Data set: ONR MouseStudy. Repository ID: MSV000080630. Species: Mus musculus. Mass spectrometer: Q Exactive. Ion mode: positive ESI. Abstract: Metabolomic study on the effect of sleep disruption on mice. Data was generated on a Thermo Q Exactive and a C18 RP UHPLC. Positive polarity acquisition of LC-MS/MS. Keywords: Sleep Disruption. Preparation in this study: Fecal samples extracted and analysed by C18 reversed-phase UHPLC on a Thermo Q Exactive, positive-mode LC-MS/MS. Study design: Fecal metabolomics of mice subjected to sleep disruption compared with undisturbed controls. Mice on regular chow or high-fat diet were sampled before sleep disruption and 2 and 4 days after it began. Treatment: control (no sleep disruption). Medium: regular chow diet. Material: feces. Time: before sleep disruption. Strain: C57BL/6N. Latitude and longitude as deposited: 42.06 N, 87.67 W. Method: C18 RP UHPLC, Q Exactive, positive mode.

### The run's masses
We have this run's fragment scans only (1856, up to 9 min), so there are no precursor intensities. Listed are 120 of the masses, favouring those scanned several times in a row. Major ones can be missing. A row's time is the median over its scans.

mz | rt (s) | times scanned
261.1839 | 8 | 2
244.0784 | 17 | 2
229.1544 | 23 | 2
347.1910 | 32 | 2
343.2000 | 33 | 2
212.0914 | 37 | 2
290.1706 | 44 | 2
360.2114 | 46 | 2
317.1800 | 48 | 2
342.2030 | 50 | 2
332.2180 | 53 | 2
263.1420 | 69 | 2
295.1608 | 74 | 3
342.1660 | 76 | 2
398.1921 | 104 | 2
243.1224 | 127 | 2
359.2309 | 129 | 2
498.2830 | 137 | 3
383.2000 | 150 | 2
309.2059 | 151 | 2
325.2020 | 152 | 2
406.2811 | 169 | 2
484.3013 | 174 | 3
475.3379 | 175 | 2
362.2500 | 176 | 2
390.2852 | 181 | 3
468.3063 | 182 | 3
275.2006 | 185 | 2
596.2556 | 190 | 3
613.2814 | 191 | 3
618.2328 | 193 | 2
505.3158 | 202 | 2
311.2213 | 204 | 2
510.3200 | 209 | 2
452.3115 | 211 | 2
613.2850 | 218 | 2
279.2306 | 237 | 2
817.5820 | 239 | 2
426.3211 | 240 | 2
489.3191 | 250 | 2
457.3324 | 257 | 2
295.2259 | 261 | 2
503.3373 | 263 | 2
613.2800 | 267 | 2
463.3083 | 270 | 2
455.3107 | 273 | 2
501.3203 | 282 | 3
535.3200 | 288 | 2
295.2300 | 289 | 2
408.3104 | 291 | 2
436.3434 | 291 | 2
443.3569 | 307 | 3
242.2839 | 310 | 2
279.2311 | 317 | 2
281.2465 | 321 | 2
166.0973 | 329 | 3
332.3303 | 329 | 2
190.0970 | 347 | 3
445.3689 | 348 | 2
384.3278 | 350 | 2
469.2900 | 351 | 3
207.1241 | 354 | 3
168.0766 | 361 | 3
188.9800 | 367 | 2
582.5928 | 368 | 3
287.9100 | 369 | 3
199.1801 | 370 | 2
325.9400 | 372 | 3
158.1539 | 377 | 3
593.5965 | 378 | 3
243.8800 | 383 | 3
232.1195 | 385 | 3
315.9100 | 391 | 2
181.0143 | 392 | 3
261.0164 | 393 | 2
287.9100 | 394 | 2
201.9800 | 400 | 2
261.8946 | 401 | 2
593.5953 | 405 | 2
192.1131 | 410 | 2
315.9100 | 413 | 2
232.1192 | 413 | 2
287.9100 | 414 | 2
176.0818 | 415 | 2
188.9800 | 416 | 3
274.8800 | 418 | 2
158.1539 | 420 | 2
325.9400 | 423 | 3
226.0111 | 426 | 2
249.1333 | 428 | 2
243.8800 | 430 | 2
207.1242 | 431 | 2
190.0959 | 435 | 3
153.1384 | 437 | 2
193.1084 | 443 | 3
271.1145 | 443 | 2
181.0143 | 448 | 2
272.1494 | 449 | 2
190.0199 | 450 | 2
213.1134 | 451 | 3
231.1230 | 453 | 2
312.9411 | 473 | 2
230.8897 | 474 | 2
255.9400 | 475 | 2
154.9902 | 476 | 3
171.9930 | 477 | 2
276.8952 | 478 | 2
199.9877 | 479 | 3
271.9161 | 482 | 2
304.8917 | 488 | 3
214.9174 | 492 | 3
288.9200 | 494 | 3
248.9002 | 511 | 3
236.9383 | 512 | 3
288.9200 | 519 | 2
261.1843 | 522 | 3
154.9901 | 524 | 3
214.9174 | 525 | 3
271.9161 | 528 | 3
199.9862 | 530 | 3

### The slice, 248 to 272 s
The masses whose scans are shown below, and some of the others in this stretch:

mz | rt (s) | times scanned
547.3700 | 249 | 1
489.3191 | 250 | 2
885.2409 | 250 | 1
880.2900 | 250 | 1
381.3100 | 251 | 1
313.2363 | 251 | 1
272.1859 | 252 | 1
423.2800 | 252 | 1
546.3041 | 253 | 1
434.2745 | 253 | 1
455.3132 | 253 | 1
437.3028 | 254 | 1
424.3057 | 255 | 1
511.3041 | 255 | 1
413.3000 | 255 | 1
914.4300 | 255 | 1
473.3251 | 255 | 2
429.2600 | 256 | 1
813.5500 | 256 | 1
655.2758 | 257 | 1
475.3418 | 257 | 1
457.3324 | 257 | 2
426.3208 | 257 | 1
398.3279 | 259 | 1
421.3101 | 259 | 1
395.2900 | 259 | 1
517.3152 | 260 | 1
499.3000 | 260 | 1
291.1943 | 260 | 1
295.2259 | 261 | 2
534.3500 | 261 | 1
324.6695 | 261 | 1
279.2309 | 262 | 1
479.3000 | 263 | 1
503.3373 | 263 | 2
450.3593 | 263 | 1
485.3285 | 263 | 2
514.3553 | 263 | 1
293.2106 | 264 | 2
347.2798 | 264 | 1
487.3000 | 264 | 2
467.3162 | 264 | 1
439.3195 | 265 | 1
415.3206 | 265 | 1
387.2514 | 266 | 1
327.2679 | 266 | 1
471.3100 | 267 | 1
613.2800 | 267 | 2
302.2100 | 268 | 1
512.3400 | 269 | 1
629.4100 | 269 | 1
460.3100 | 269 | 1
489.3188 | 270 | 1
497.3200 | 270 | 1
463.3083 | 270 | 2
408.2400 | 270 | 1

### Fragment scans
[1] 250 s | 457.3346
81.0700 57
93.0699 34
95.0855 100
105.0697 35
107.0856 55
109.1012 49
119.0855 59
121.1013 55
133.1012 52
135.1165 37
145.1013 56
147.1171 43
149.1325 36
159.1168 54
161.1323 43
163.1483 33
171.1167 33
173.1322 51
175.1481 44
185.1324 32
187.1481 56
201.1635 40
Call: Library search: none. Ranked ion formulas (unconfirmed): C26H49O4S+, score 0.28. Fragments with one fitting formula: 173.1322 C13H17+, 171.1167 C13H15+, 163.1483 C12H19+, 161.1323 C12H17+, 159.1168 C12H15+, 149.1325 C11H17+, 147.1171 C11H15+, 145.1013 C11H13+, 135.1165 C10H15+, 133.1012 C10H13+, 119.0855 C9H11+, 109.1012 C8H13+, 107.0856 C8H11+, 105.0697 C8H9+, 95.0855 C7H11+, 93.0699 C7H9+, 81.0700 C6H9+.

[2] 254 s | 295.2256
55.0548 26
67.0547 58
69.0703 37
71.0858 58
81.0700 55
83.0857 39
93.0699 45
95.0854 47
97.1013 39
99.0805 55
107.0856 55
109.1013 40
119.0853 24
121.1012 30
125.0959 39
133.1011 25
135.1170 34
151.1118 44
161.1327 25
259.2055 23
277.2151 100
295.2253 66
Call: Ion formula C18H31O3+; adduct and structure open.
Peak formulas, by exact mass: m/z 295.2253 C18H31O3+ (precursor); m/z 277.2151 C18H29O2+; m/z 259.2055 C18H27O+; m/z 161.1327 C12H17+; m/z 151.1118 C10H15O+; m/z 135.1170 C10H15+; m/z 133.1011 C10H13+; m/z 125.0959 C8H13O+; m/z 119.0853 C9H11+; m/z 109.1013 C8H13+; m/z 107.0856 C8H11+; m/z 99.0805 C6H11O+; m/z 97.1013 C7H13+; m/z 95.0854 C7H11+; m/z 93.0699 C7H9+; m/z 83.0857 C6H11+; m/z 81.0700 C6H9+; m/z 71.0858 C5H11+; m/z 69.0703 C5H9+; m/z 67.0547 C5H7+; m/z 55.0548 C4H7+

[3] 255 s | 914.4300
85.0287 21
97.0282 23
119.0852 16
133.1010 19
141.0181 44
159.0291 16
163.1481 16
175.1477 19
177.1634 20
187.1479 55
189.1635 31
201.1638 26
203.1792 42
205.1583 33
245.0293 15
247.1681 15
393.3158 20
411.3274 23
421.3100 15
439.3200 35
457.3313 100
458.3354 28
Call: Likely formula C44H64O19 ([M+NH4]+, ion C44H68NO19+).
Peak formulas, by exact mass: m/z 457.3313 C29H45O4+; m/z 439.3200 C29H43O3+; m/z 421.3100 C29H41O2+; m/z 411.3274 C28H43O2+; m/z 393.3158 C28H41O+; m/z 247.1681 C16H23O2+; m/z 245.0293 C9H9O8+; m/z 205.1583 C14H21O+; m/z 203.1792 C15H23+; m/z 201.1638 C15H21+; m/z 189.1635 C14H21+; m/z 187.1479 C14H19+; m/z 177.1634 C13H21+; m/z 175.1477 C13H19+; m/z 163.1481 C12H19+; m/z 159.0291 C6H7O5+; m/z 141.0181 C6H5O4+; m/z 133.1010 C10H13+; m/z 119.0852 C9H11+; m/z 97.0282 C5H5O2+; m/z 85.0287 C4H5O2+

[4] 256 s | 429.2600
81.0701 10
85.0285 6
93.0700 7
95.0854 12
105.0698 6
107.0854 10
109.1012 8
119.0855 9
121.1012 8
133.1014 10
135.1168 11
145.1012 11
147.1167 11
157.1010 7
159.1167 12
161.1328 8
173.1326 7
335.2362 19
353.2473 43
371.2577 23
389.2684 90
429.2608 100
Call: [M+Na]+ of C24H38O5; a weak lead is CC(CCC(=O)O)C1CCC2C3C(=O)C(O)C4CC(O)CCC4(C)C3CCC12C or something close to it.
Peak formulas, by exact mass: m/z 429.2608 C24H38NaO5+ (precursor); m/z 173.1326 C13H17+; m/z 161.1328 C12H17+; m/z 159.1167 C12H15+; m/z 157.1010 C12H13+; m/z 147.1167 C11H15+; m/z 145.1012 C11H13+; m/z 135.1168 C10H15+; m/z 133.1014 C10H13+; m/z 119.0855 C9H11+; m/z 109.1012 C8H13+; m/z 107.0854 C8H11+; m/z 105.0698 C8H9+; m/z 95.0854 C7H11+; m/z 93.0700 C7H9+; m/z 85.0285 C4H5O2+; m/z 81.0701 C6H9+

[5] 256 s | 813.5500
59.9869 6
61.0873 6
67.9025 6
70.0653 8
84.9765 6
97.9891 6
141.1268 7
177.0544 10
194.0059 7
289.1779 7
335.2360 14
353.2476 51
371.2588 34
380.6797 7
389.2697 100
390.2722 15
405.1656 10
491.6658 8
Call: Comes out with scan 4, and together they fit one molecule, C24H38O5, as [M+Na]+ there and [2M+H]+ here. So this ion is probably C48H77O10+.
Peak formulas, by exact mass: m/z 389.2697 C24H37O4+; m/z 371.2588 C24H35O3+; m/z 353.2476 C24H33O2+; m/z 335.2360 C24H31O+; m/z 289.1779 C18H25O3+; m/z 177.0544 C10H9O3+; m/z 141.1268 C9H17O+

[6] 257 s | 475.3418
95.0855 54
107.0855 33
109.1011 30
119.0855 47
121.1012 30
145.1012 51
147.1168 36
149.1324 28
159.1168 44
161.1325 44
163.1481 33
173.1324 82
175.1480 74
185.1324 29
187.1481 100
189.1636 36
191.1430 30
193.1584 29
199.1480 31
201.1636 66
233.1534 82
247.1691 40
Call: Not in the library, but it fragments like ilexgeninA (CC1CCC2(C(=O)O)CCC3(C)C(=CCC4C5(C)CCC(O)C(C)(C(=O)O)C5CCC43C)C2C1(C)O) offset by -27.9949 = -CO. Likely C29H46O5, observed as [M+H]+. The scaffold is a hypothesis.
Peak formulas, by exact mass: m/z 247.1691 C16H23O2+; m/z 201.1636 C15H21+; m/z 199.1480 C15H19+; m/z 193.1584 C13H21O+; m/z 191.1430 C13H19O+; m/z 189.1636 C14H21+; m/z 187.1481 C14H19+; m/z 185.1324 C14H17+; m/z 175.1480 C13H19+; m/z 173.1324 C13H17+; m/z 163.1481 C12H19+; m/z 161.1325 C12H17+; m/z 159.1168 C12H15+; m/z 149.1324 C11H17+; m/z 147.1168 C11H15+; m/z 145.1012 C11H13+; m/z 119.0855 C9H11+; m/z 109.1011 C8H13+; m/z 107.0855 C8H11+; m/z 95.0855 C7H11+

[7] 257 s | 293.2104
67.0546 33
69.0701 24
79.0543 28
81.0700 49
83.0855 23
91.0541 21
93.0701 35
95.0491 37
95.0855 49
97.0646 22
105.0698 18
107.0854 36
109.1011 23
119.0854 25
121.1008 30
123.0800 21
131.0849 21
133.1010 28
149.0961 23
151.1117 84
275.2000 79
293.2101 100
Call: Ion formula C18H29O3+; adduct and structure open. Class: Fatty Acyls.
Peak formulas, by exact mass: m/z 293.2101 C18H29O3+ (precursor); m/z 275.2000 C18H27O2+; m/z 151.1117 C10H15O+; m/z 149.0961 C10H13O+; m/z 133.1010 C10H13+; m/z 131.0849 C10H11+; m/z 123.0800 C8H11O+; m/z 119.0854 C9H11+; m/z 109.1011 C8H13+; m/z 107.0854 C8H11+; m/z 105.0698 C8H9+; m/z 97.0646 C6H9O+; m/z 95.0855 C7H11+; m/z 95.0491 C6H7O+; m/z 93.0701 C7H9+; m/z 91.0541 C7H7+; m/z 83.0855 C6H11+; m/z 81.0700 C6H9+; m/z 79.0543 C6H7+; m/z 69.0701 C5H9+; m/z 67.0546 C5H7+

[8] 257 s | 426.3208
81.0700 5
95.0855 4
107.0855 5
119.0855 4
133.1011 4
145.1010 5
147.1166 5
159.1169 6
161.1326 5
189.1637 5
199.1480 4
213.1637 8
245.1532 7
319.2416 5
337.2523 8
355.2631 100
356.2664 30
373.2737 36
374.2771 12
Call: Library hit: cholic acid; C24H40O5; [M+NH4]+; CC(CCC(=O)O)C1CCC2C3C(O)CC4CC(O)CCC4(C)C3CC(O)C12C.
Peak formulas, by exact mass: m/z 373.2737 C24H37O3+; m/z 355.2631 C24H35O2+; m/z 337.2523 C24H33O+; m/z 213.1637 C16H21+; m/z 199.1480 C15H19+; m/z 161.1326 C12H17+; m/z 159.1169 C12H15+; m/z 147.1166 C11H15+; m/z 145.1010 C11H13+; m/z 133.1011 C10H13+; m/z 119.0855 C9H11+; m/z 107.0855 C8H11+; m/z 95.0855 C7H11+; m/z 81.0700 C6H9+

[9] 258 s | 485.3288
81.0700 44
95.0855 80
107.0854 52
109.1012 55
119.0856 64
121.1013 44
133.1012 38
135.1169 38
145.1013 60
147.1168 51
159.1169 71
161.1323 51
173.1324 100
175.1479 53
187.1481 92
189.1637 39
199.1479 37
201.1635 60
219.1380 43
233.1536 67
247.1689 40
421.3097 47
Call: Likely formula C30H44O5 ([M+H]+, ion C30H45O5+). Class: Prenol lipids.
Peak formulas, by exact mass: m/z 421.3097 C29H41O2+; m/z 247.1689 C16H23O2+; m/z 233.1536 C15H21O2+; m/z 219.1380 C14H19O2+; m/z 201.1635 C15H21+; m/z 199.1479 C15H19+; m/z 189.1637 C14H21+; m/z 187.1481 C14H19+; m/z 175.1479 C13H19+; m/z 173.1324 C13H17+; m/z 161.1323 C12H17+; m/z 159.1169 C12H15+; m/z 147.1168 C11H15+; m/z 145.1013 C11H13+; m/z 135.1169 C10H15+; m/z 133.1012 C10H13+; m/z 119.0856 C9H11+; m/z 109.1012 C8H13+; m/z 107.0854 C8H11+; m/z 95.0855 C7H11+; m/z 81.0700 C6H9+

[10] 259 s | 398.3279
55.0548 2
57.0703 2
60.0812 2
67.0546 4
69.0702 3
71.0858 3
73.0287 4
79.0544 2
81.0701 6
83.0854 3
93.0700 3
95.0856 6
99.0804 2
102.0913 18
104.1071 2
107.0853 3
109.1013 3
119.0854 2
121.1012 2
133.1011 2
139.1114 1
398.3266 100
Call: Ion formula C23H44NO4+; adduct and structure open.
Peak formulas, by exact mass: m/z 398.3266 C23H44NO4+ (precursor); m/z 139.1114 C9H15O+; m/z 133.1011 C10H13+; m/z 119.0854 C9H11+; m/z 109.1013 C8H13+; m/z 107.0853 C8H11+; m/z 104.1071 C5H14NO+; m/z 102.0913 C5H12NO+; m/z 99.0804 C6H11O+; m/z 95.0856 C7H11+; m/z 93.0700 C7H9+; m/z 83.0854 C6H11+; m/z 81.0701 C6H9+; m/z 79.0544 C6H7+; m/z 73.0287 C3H5O2+; m/z 71.0858 C5H11+; m/z 69.0702 C5H9+; m/z 67.0546 C5H7+; m/z 60.0812 C3H10N+; m/z 57.0703 C4H9+; m/z 55.0548 C4H7+

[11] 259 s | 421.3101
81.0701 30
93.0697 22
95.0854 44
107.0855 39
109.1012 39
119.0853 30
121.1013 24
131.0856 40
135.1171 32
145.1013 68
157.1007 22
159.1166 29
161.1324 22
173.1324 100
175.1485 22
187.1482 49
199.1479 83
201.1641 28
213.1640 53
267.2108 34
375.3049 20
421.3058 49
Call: Ion formula C29H41O2+; adduct and structure open.
Peak formulas, by exact mass: m/z 421.3058 C29H41O2+ (precursor); m/z 375.3049 C28H39+; m/z 267.2108 C20H27+; m/z 213.1640 C16H21+; m/z 201.1641 C15H21+; m/z 199.1479 C15H19+; m/z 187.1482 C14H19+; m/z 175.1485 C13H19+; m/z 173.1324 C13H17+; m/z 161.1324 C12H17+; m/z 159.1166 C12H15+; m/z 157.1007 C12H13+; m/z 145.1013 C11H13+; m/z 135.1171 C10H15+; m/z 131.0856 C10H11+; m/z 119.0853 C9H11+; m/z 109.1012 C8H13+; m/z 107.0855 C8H11+; m/z 95.0854 C7H11+; m/z 93.0697 C7H9+; m/z 81.0701 C6H9+

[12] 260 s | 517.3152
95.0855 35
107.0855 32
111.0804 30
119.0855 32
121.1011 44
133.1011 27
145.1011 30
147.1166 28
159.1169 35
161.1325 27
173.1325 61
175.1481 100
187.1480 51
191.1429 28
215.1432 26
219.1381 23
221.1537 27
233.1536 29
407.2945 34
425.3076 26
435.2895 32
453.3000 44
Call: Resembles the [M+H]+ spectrum of ilexgeninA (CC1CCC2(C(=O)O)CCC3(C)C(=CCC4C5(C)CCC(O)C(C)(C(=O)O)C5CCC43C)C2C1(C)O, m/z 503.3367); the precursor differs by +O -H2. Likely C30H44O7, observed as [M+H]+. Probably CH2 oxidized to a carbonyl; the site is not known. The formula is firmer than the structure.
Peak formulas, by exact mass: m/z 453.3000 C29H41O4+; m/z 435.2895 C29H39O3+; m/z 407.2945 C28H39O2+; m/z 233.1536 C15H21O2+; m/z 221.1537 C14H21O2+; m/z 219.1381 C14H19O2+; m/z 215.1432 C15H19O+; m/z 191.1429 C13H19O+; m/z 187.1480 C14H19+; m/z 175.1481 C13H19+; m/z 173.1325 C13H17+; m/z 161.1325 C12H17+; m/z 159.1169 C12H15+; m/z 147.1166 C11H15+; m/z 145.1011 C11H13+; m/z 133.1011 C10H13+; m/z 119.0855 C9H11+; m/z 107.0855 C8H11+; m/z 95.0855 C7H11+

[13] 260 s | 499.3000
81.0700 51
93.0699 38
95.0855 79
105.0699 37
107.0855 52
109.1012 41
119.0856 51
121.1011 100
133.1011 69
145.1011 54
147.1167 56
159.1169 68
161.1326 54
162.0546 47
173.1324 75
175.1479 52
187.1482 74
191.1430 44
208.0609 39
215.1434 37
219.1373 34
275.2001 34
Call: Ion formula C30H43O6+; adduct and structure open. Class: Prenol lipids.
Peak formulas, by exact mass: m/z 275.2001 C18H27O2+; m/z 219.1373 C14H19O2+; m/z 215.1434 C15H19O+; m/z 191.1430 C13H19O+; m/z 187.1482 C14H19+; m/z 175.1479 C13H19+; m/z 173.1324 C13H17+; m/z 161.1326 C12H17+; m/z 159.1169 C12H15+; m/z 147.1167 C11H15+; m/z 145.1011 C11H13+; m/z 133.1011 C10H13+; m/z 119.0856 C9H11+; m/z 109.1012 C8H13+; m/z 107.0855 C8H11+; m/z 105.0699 C8H9+; m/z 95.0855 C7H11+; m/z 93.0699 C7H9+; m/z 81.0700 C6H9+

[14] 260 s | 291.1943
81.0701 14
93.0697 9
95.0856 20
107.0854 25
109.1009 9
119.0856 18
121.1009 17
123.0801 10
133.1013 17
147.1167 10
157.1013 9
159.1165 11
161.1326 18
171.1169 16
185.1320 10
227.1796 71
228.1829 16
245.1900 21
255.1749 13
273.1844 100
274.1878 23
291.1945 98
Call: Level 3: related to the [M+H-H2O]+ ion of 12,15-dihydroxy-7-methyl-8-oxabicyclo[11.3.0]hexadeca-2,10-dien-9-one, CC1CCCC=CC2CC(O)CC2C(O)C=CC(=O)O1, with +C2H4 (+28.0313 Da). Ion formula C18H27O3+. The scaffold is a hypothesis.
Peak formulas, by exact mass: m/z 291.1945 C18H27O3+ (precursor); m/z 273.1844 C18H25O2+; m/z 255.1749 C18H23O+; m/z 245.1900 C17H25O+; m/z 227.1796 C17H23+; m/z 185.1320 C14H17+; m/z 171.1169 C13H15+; m/z 161.1326 C12H17+; m/z 159.1165 C12H15+; m/z 157.1013 C12H13+; m/z 147.1167 C11H15+; m/z 133.1013 C10H13+; m/z 123.0801 C8H11O+; m/z 119.0856 C9H11+; m/z 109.1009 C8H13+; m/z 107.0854 C8H11+; m/z 95.0856 C7H11+; m/z 93.0697 C7H9+; m/z 81.0701 C6H9+

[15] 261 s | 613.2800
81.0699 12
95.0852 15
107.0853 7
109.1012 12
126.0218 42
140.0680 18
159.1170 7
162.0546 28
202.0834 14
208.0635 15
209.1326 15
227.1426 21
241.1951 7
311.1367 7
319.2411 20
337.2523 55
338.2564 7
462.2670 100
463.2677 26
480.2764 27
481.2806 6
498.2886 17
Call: [M+NH4]+ of C26H45NO10S2; a weak lead is 3-Sulfocholyltaurine, CC(CCC(=O)NCCS(=O)(=O)O)C1CCC2C3C(O)CC4CC(OS(=O)(=O)O)CCC4(C)C3CC(O)C12C or something close to it.
Peak formulas, by exact mass: m/z 498.2886 C23H48NO6S2+; m/z 462.2670 C22H40NO9+; m/z 241.1951 C18H25+; m/z 227.1426 C16H19O+; m/z 208.0635 C7H14NO4S+; m/z 162.0546 C9H8NO2+; m/z 159.1170 C12H15+; m/z 126.0218 C2H8NO3S+; m/z 109.1012 C8H13+; m/z 107.0853 C8H11+; m/z 95.0852 C7H11+; m/z 81.0699 C6H9+
Ranked candidates for C26H45NO10S2 [M+NH4]+: 3-Sulfocholyltaurine, CC(CCC(=O)NCCS(=O)(=O)O)C1CCC2C3C(O)CC4CC(OS(=O)(=O)O)CCC4(C)C3CC(O)C12C, p=27%; CC(CCC(=O)NCCS(=O)(=O)O)C1CCC2C3C(OS(=O)(=O)O)CC4CC(O)CCC4(C)C3CC(O)C12C, p=14%; CC(CCC(=O)NCCS(=O)(=O)O)C1CCC2C3C(O)CC4CC(O)CCC4(C)C3CC(OS(=O)(=O)O)C12C (in silico), p=3%; not listed, p=56%

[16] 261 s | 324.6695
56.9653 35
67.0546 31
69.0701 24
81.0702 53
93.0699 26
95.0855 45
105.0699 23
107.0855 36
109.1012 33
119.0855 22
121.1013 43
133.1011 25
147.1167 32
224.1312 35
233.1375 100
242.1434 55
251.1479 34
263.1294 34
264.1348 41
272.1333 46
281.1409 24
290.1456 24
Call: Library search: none. No formula scored well. Fragments with one fitting formula: 119.0855 C9H11+, 109.1012 C8H13+, 107.0855 C8H11+, 105.0699 C8H9+, 95.0855 C7H11+, 93.0699 C7H9+, 81.0702 C6H9+, 69.0701 C5H9+, 67.0546 C5H7+.

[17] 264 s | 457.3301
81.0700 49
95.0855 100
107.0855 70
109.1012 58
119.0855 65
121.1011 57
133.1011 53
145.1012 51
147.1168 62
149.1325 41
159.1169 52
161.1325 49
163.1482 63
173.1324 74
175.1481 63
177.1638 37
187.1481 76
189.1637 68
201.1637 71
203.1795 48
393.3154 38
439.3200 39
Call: Comes out with scan 6, and the two masses fit one molecule, C29H46O5, as [M+H]+ there and [M+H-H2O]+ here. So this ion is probably C29H45O4+.
Peak formulas, by exact mass: m/z 439.3200 C29H43O3+; m/z 393.3154 C28H41O+; m/z 203.1795 C15H23+; m/z 201.1637 C15H21+; m/z 189.1637 C14H21+; m/z 187.1481 C14H19+; m/z 177.1638 C13H21+; m/z 175.1481 C13H19+; m/z 173.1324 C13H17+; m/z 163.1482 C12H19+; m/z 161.1325 C12H17+; m/z 159.1169 C12H15+; m/z 149.1325 C11H17+; m/z 147.1168 C11H15+; m/z 145.1012 C11H13+; m/z 133.1011 C10H13+; m/z 119.0855 C9H11+; m/z 109.1012 C8H13+; m/z 107.0855 C8H11+; m/z 95.0855 C7H11+; m/z 81.0700 C6H9+

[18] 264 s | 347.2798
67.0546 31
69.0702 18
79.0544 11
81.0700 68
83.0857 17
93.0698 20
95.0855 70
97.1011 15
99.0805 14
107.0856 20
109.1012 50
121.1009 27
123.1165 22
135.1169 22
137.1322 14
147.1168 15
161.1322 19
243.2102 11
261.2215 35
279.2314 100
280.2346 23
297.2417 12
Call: Likely formula C19H38O5 ([M+H]+, ion C19H39O5+). Class: Fatty Acyls.
Peak formulas, by exact mass: m/z 297.2417 C18H33O3+; m/z 279.2314 C18H31O2+; m/z 261.2215 C18H29O+; m/z 243.2102 C18H27+; m/z 161.1322 C12H17+; m/z 147.1168 C11H15+; m/z 137.1322 C10H17+; m/z 135.1169 C10H15+; m/z 123.1165 C9H15+; m/z 109.1012 C8H13+; m/z 107.0856 C8H11+; m/z 99.0805 C6H11O+; m/z 97.1011 C7H13+; m/z 95.0855 C7H11+; m/z 93.0698 C7H9+; m/z 83.0857 C6H11+; m/z 81.0700 C6H9+; m/z 79.0544 C6H7+; m/z 69.0702 C5H9+; m/z 67.0546 C5H7+
Ranked candidates for C19H38O5 [M+H]+: methyl 9,10,18-trihydroxyoctadecanoate, COC(=O)CCCCCCCC(O)C(O)CCCCCCCCO, p=4%; 9,18-dihydroxy-10-methoxyoctadecanoic acid, COC(CCCCCCCCO)C(O)CCCCCCCC(=O)O, p=4%; 10,18-dihydroxy-9-methoxyoctadecanoic acid, COC(CCCCCCCC(=O)O)C(O)CCCCCCCCO, p=4%; not listed, p=88%

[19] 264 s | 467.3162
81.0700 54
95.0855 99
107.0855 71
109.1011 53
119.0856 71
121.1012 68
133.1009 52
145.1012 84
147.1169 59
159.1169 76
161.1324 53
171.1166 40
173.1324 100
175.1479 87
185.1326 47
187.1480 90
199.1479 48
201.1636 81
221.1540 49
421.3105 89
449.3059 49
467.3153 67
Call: Elutes with scan 9, and together they fit one molecule, C30H44O5, as [M+H]+ there and [M+H-H2O]+ here. So this ion is probably C30H43O4+.
Peak formulas, by exact mass: m/z 467.3153 C30H43O4+ (precursor); m/z 449.3059 C30H41O3+; m/z 421.3105 C29H41O2+; m/z 201.1636 C15H21+; m/z 199.1479 C15H19+; m/z 187.1480 C14H19+; m/z 185.1326 C14H17+; m/z 175.1479 C13H19+; m/z 173.1324 C13H17+; m/z 171.1166 C13H15+; m/z 161.1324 C12H17+; m/z 159.1169 C12H15+; m/z 147.1169 C11H15+; m/z 145.1012 C11H13+; m/z 133.1009 C10H13+; m/z 119.0856 C9H11+; m/z 109.1011 C8H13+; m/z 107.0855 C8H11+; m/z 95.0855 C7H11+; m/z 81.0700 C6H9+

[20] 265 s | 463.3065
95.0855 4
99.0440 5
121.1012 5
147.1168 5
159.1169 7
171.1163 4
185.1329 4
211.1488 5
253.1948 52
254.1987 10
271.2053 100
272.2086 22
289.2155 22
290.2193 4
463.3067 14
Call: Likely formula C27H42O6 ([M+H]+, ion C27H43O6+).
Peak formulas, by exact mass: m/z 463.3067 C27H43O6+ (precursor); m/z 289.2155 C19H29O2+; m/z 271.2053 C19H27O+; m/z 253.1948 C19H25+; m/z 211.1488 C16H19+; m/z 185.1329 C14H17+; m/z 171.1163 C13H15+; m/z 159.1169 C12H15+; m/z 147.1168 C11H15+; m/z 99.0440 C5H7O2+; m/z 95.0855 C7H11+

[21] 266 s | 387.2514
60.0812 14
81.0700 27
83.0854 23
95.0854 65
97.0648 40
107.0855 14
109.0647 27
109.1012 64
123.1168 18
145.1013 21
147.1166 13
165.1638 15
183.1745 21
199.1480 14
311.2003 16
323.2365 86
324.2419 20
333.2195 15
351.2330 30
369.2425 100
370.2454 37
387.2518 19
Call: Likely formula C24H34O4 ([M+H]+, ion C24H35O4+). Class: Steroids and steroid derivatives.
Peak formulas, by exact mass: m/z 387.2518 C24H35O4+ (precursor); m/z 369.2425 C24H33O3+; m/z 351.2330 C24H31O2+; m/z 333.2195 C24H29O+; m/z 323.2365 C23H31O+; m/z 311.2003 C21H27O2+; m/z 199.1480 C15H19+; m/z 183.1745 C12H23O+; m/z 165.1638 C12H21+; m/z 147.1166 C11H15+; m/z 145.1013 C11H13+; m/z 123.1168 C9H15+; m/z 109.1012 C8H13+; m/z 109.0647 C7H9O+; m/z 107.0855 C8H11+; m/z 97.0648 C6H9O+; m/z 95.0854 C7H11+; m/z 83.0854 C6H11+; m/z 81.0700 C6H9+
Ranked candidates for C24H34O4 [M+H]+: 3,12-Dioxochol-4-en-24-oic Acid, CC(CCC(=O)O)C1CCC2C3CCC4=CC(=O)CCC4(C)C3CC(=O)C12C, p=41%; not listed, p=59%

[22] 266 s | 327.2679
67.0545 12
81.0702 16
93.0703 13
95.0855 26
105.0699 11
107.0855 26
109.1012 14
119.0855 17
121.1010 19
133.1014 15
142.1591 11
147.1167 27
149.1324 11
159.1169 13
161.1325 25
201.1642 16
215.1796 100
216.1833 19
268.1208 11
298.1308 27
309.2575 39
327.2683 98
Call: Ion formula C23H35O+; adduct and structure open.
Peak formulas, by exact mass: m/z 327.2683 C23H35O+ (precursor); m/z 309.2575 C23H33+; m/z 215.1796 C16H23+; m/z 201.1642 C15H21+; m/z 161.1325 C12H17+; m/z 159.1169 C12H15+; m/z 149.1324 C11H17+; m/z 147.1167 C11H15+; m/z 133.1014 C10H13+; m/z 119.0855 C9H11+; m/z 109.1012 C8H13+; m/z 107.0855 C8H11+; m/z 105.0699 C8H9+; m/z 95.0855 C7H11+; m/z 93.0703 C7H9+; m/z 81.0702 C6H9+; m/z 67.0545 C5H7+

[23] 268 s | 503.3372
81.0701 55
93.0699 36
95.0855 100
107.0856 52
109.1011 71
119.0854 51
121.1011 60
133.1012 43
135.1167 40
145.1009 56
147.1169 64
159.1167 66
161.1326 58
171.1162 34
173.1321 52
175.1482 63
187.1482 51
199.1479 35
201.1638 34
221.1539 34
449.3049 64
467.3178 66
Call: Ion formula C30H47O6+; adduct and structure open.
Peak formulas, by exact mass: m/z 467.3178 C30H43O4+; m/z 449.3049 C30H41O3+; m/z 221.1539 C14H21O2+; m/z 201.1638 C15H21+; m/z 199.1479 C15H19+; m/z 187.1482 C14H19+; m/z 175.1482 C13H19+; m/z 173.1321 C13H17+; m/z 171.1162 C13H15+; m/z 161.1326 C12H17+; m/z 159.1167 C12H15+; m/z 147.1169 C11H15+; m/z 145.1009 C11H13+; m/z 135.1167 C10H15+; m/z 133.1012 C10H13+; m/z 119.0854 C9H11+; m/z 109.1011 C8H13+; m/z 107.0856 C8H11+; m/z 95.0855 C7H11+; m/z 93.0699 C7H9+; m/z 81.0701 C6H9+
Ranked candidates for C30H46O6 [M+H]+: 3,4-Secocucurbita-4,24-diene-3,26,29-trioic acid, CC(=CCCC(C)C1CCC2(C)C3CCC(=C(C)C(=O)O)C(CCC(=O)O)C3(C)CCC12C)C(=O)O, p=6%; ilexgeninA, CC1CCC2(C(=O)O)CCC3(C)C(=CCC4C5(C)CCC(O)C(C)(C(=O)O)C5CCC43C)C2C1(C)O, p=4%; not listed, p=90%

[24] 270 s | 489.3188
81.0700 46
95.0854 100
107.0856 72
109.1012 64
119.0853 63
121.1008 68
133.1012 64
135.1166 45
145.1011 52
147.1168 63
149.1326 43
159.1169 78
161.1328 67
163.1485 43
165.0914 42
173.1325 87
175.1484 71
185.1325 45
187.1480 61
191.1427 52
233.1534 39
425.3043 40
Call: Likely formula C29H44O6 ([M+H]+, ion C29H45O6+).
Peak formulas, by exact mass: m/z 425.3043 C28H41O3+; m/z 233.1534 C15H21O2+; m/z 191.1427 C13H19O+; m/z 187.1480 C14H19+; m/z 185.1325 C14H17+; m/z 175.1484 C13H19+; m/z 173.1325 C13H17+; m/z 165.0914 C10H13O2+; m/z 163.1485 C12H19+; m/z 161.1328 C12H17+; m/z 159.1169 C12H15+; m/z 149.1326 C11H17+; m/z 147.1168 C11H15+; m/z 145.1011 C11H13+; m/z 135.1166 C10H15+; m/z 133.1012 C10H13+; m/z 119.0853 C9H11+; m/z 109.1012 C8H13+; m/z 107.0856 C8H11+; m/z 95.0854 C7H11+; m/z 81.0700 C6H9+
Ranked candidates for C29H44O6 [M+H]+: CC1(C)CCC2(C(=O)O)CCC3=C(CCC4C3(C)CCC3C4(C)CC(O)C(O)C3(C)C(=O)O)C2C1, p=28%; not listed, p=72%

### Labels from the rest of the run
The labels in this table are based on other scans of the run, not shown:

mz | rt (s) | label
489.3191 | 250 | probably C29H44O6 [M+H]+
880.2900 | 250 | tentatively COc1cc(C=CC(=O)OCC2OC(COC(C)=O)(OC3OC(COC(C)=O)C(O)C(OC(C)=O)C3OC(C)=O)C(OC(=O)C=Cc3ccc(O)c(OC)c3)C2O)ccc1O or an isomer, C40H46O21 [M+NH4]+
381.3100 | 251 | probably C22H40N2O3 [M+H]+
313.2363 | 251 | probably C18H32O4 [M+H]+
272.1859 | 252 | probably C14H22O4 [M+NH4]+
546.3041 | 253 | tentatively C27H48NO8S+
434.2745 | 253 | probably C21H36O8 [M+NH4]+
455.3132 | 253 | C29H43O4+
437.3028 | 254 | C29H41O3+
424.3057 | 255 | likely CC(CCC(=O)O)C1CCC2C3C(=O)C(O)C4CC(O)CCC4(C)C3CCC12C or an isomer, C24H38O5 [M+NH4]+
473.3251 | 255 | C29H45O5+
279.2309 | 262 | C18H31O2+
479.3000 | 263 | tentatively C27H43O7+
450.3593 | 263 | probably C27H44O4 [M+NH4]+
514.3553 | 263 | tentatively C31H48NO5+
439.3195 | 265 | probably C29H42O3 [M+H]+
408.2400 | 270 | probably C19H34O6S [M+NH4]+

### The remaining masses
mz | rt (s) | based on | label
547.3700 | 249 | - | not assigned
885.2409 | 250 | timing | probably [M+Na]+ of the molecule that gives 880.2900 (C40H46O21)
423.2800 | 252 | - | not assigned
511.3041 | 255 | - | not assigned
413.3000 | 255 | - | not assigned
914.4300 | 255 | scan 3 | probably C44H64O19 [M+NH4]+
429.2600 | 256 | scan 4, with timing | probably [M+Na]+ of the molecule that gives 424.3057 (C24H38O5)
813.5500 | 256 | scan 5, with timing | probably [2M+H]+ of the molecule that gives 424.3057 (C24H38O5)
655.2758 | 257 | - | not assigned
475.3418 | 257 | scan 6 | probably C29H46O5 [M+H]+
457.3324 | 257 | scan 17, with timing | probably [M+H-H2O]+ of the molecule that gives 475.3418 (C29H46O5)
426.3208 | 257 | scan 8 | putatively cholic acid, C24H40O5 [M+NH4]+
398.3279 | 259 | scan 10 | C23H44NO4+
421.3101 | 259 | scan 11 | C29H41O2+
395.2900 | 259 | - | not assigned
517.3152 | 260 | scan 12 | probably C30H44O7 [M+H]+
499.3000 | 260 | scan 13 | C30H43O6+
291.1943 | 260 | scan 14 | C18H27O3+
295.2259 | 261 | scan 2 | C18H31O3+
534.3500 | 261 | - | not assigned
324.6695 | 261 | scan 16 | not assigned
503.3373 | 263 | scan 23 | C30H47O6+
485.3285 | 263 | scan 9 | probably C30H44O5 [M+H]+
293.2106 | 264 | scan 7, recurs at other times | C18H29O3+ (perhaps background, or a peak's tail)
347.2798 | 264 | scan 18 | probably C19H38O5 [M+H]+
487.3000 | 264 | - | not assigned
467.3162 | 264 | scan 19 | C30H43O4+
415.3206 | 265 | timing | probably [M+H-H2O]+ of the molecule that gives 450.3593 (C27H44O4)
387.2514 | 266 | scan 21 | probably C24H34O4 [M+H]+
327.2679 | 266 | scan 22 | C23H35O+
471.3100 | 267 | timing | probably [M+H-H2O]+ of the molecule that gives 489.3188 (C29H44O6)
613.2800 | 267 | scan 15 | tentatively 3-Sulfocholyltaurine or an isomer, C26H45NO10S2 [M+NH4]+
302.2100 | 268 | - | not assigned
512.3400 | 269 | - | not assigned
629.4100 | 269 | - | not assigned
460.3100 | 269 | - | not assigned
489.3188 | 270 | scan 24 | probably C29H44O6 [M+H]+
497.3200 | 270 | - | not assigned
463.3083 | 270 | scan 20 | probably C27H42O6 [M+H]+

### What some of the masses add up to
- At 250 s, 2 masses probably come from one molecule, tentatively COc1cc(C=CC(=O)OCC2OC(COC(C)=O)(OC3OC(COC(C)=O)C(O)C(OC(C)=O)C3OC(C)=O)C(OC(=O)C=Cc3ccc(O)c(OC)c3)C2O)ccc1O or an isomer (C40H46O21): 880.2900 [M+NH4]+ and 885.2409 [M+Na]+.
- At 255 s, 3 masses probably come from one molecule, likely CC(CCC(=O)O)C1CCC2C3C(=O)C(O)C4CC(O)CCC4(C)C3CCC12C or an isomer (C24H38O5): 424.3057 [M+NH4]+, 429.2600 [M+Na]+ and 813.5500 [2M+H]+.
- At 257 s, 2 masses probably come from one molecule, C29H46O5: 475.3418 [M+H]+ and 457.3324 [M+H-H2O]+.
- At 263 s, 2 masses probably come from one molecule, C27H44O4: 450.3593 [M+NH4]+ and 415.3206 [M+H-H2O]+.
- At 270 s, 2 masses probably come from one molecule, C29H44O6: 489.3188 [M+H]+ and 471.3100 [M+H-H2O]+.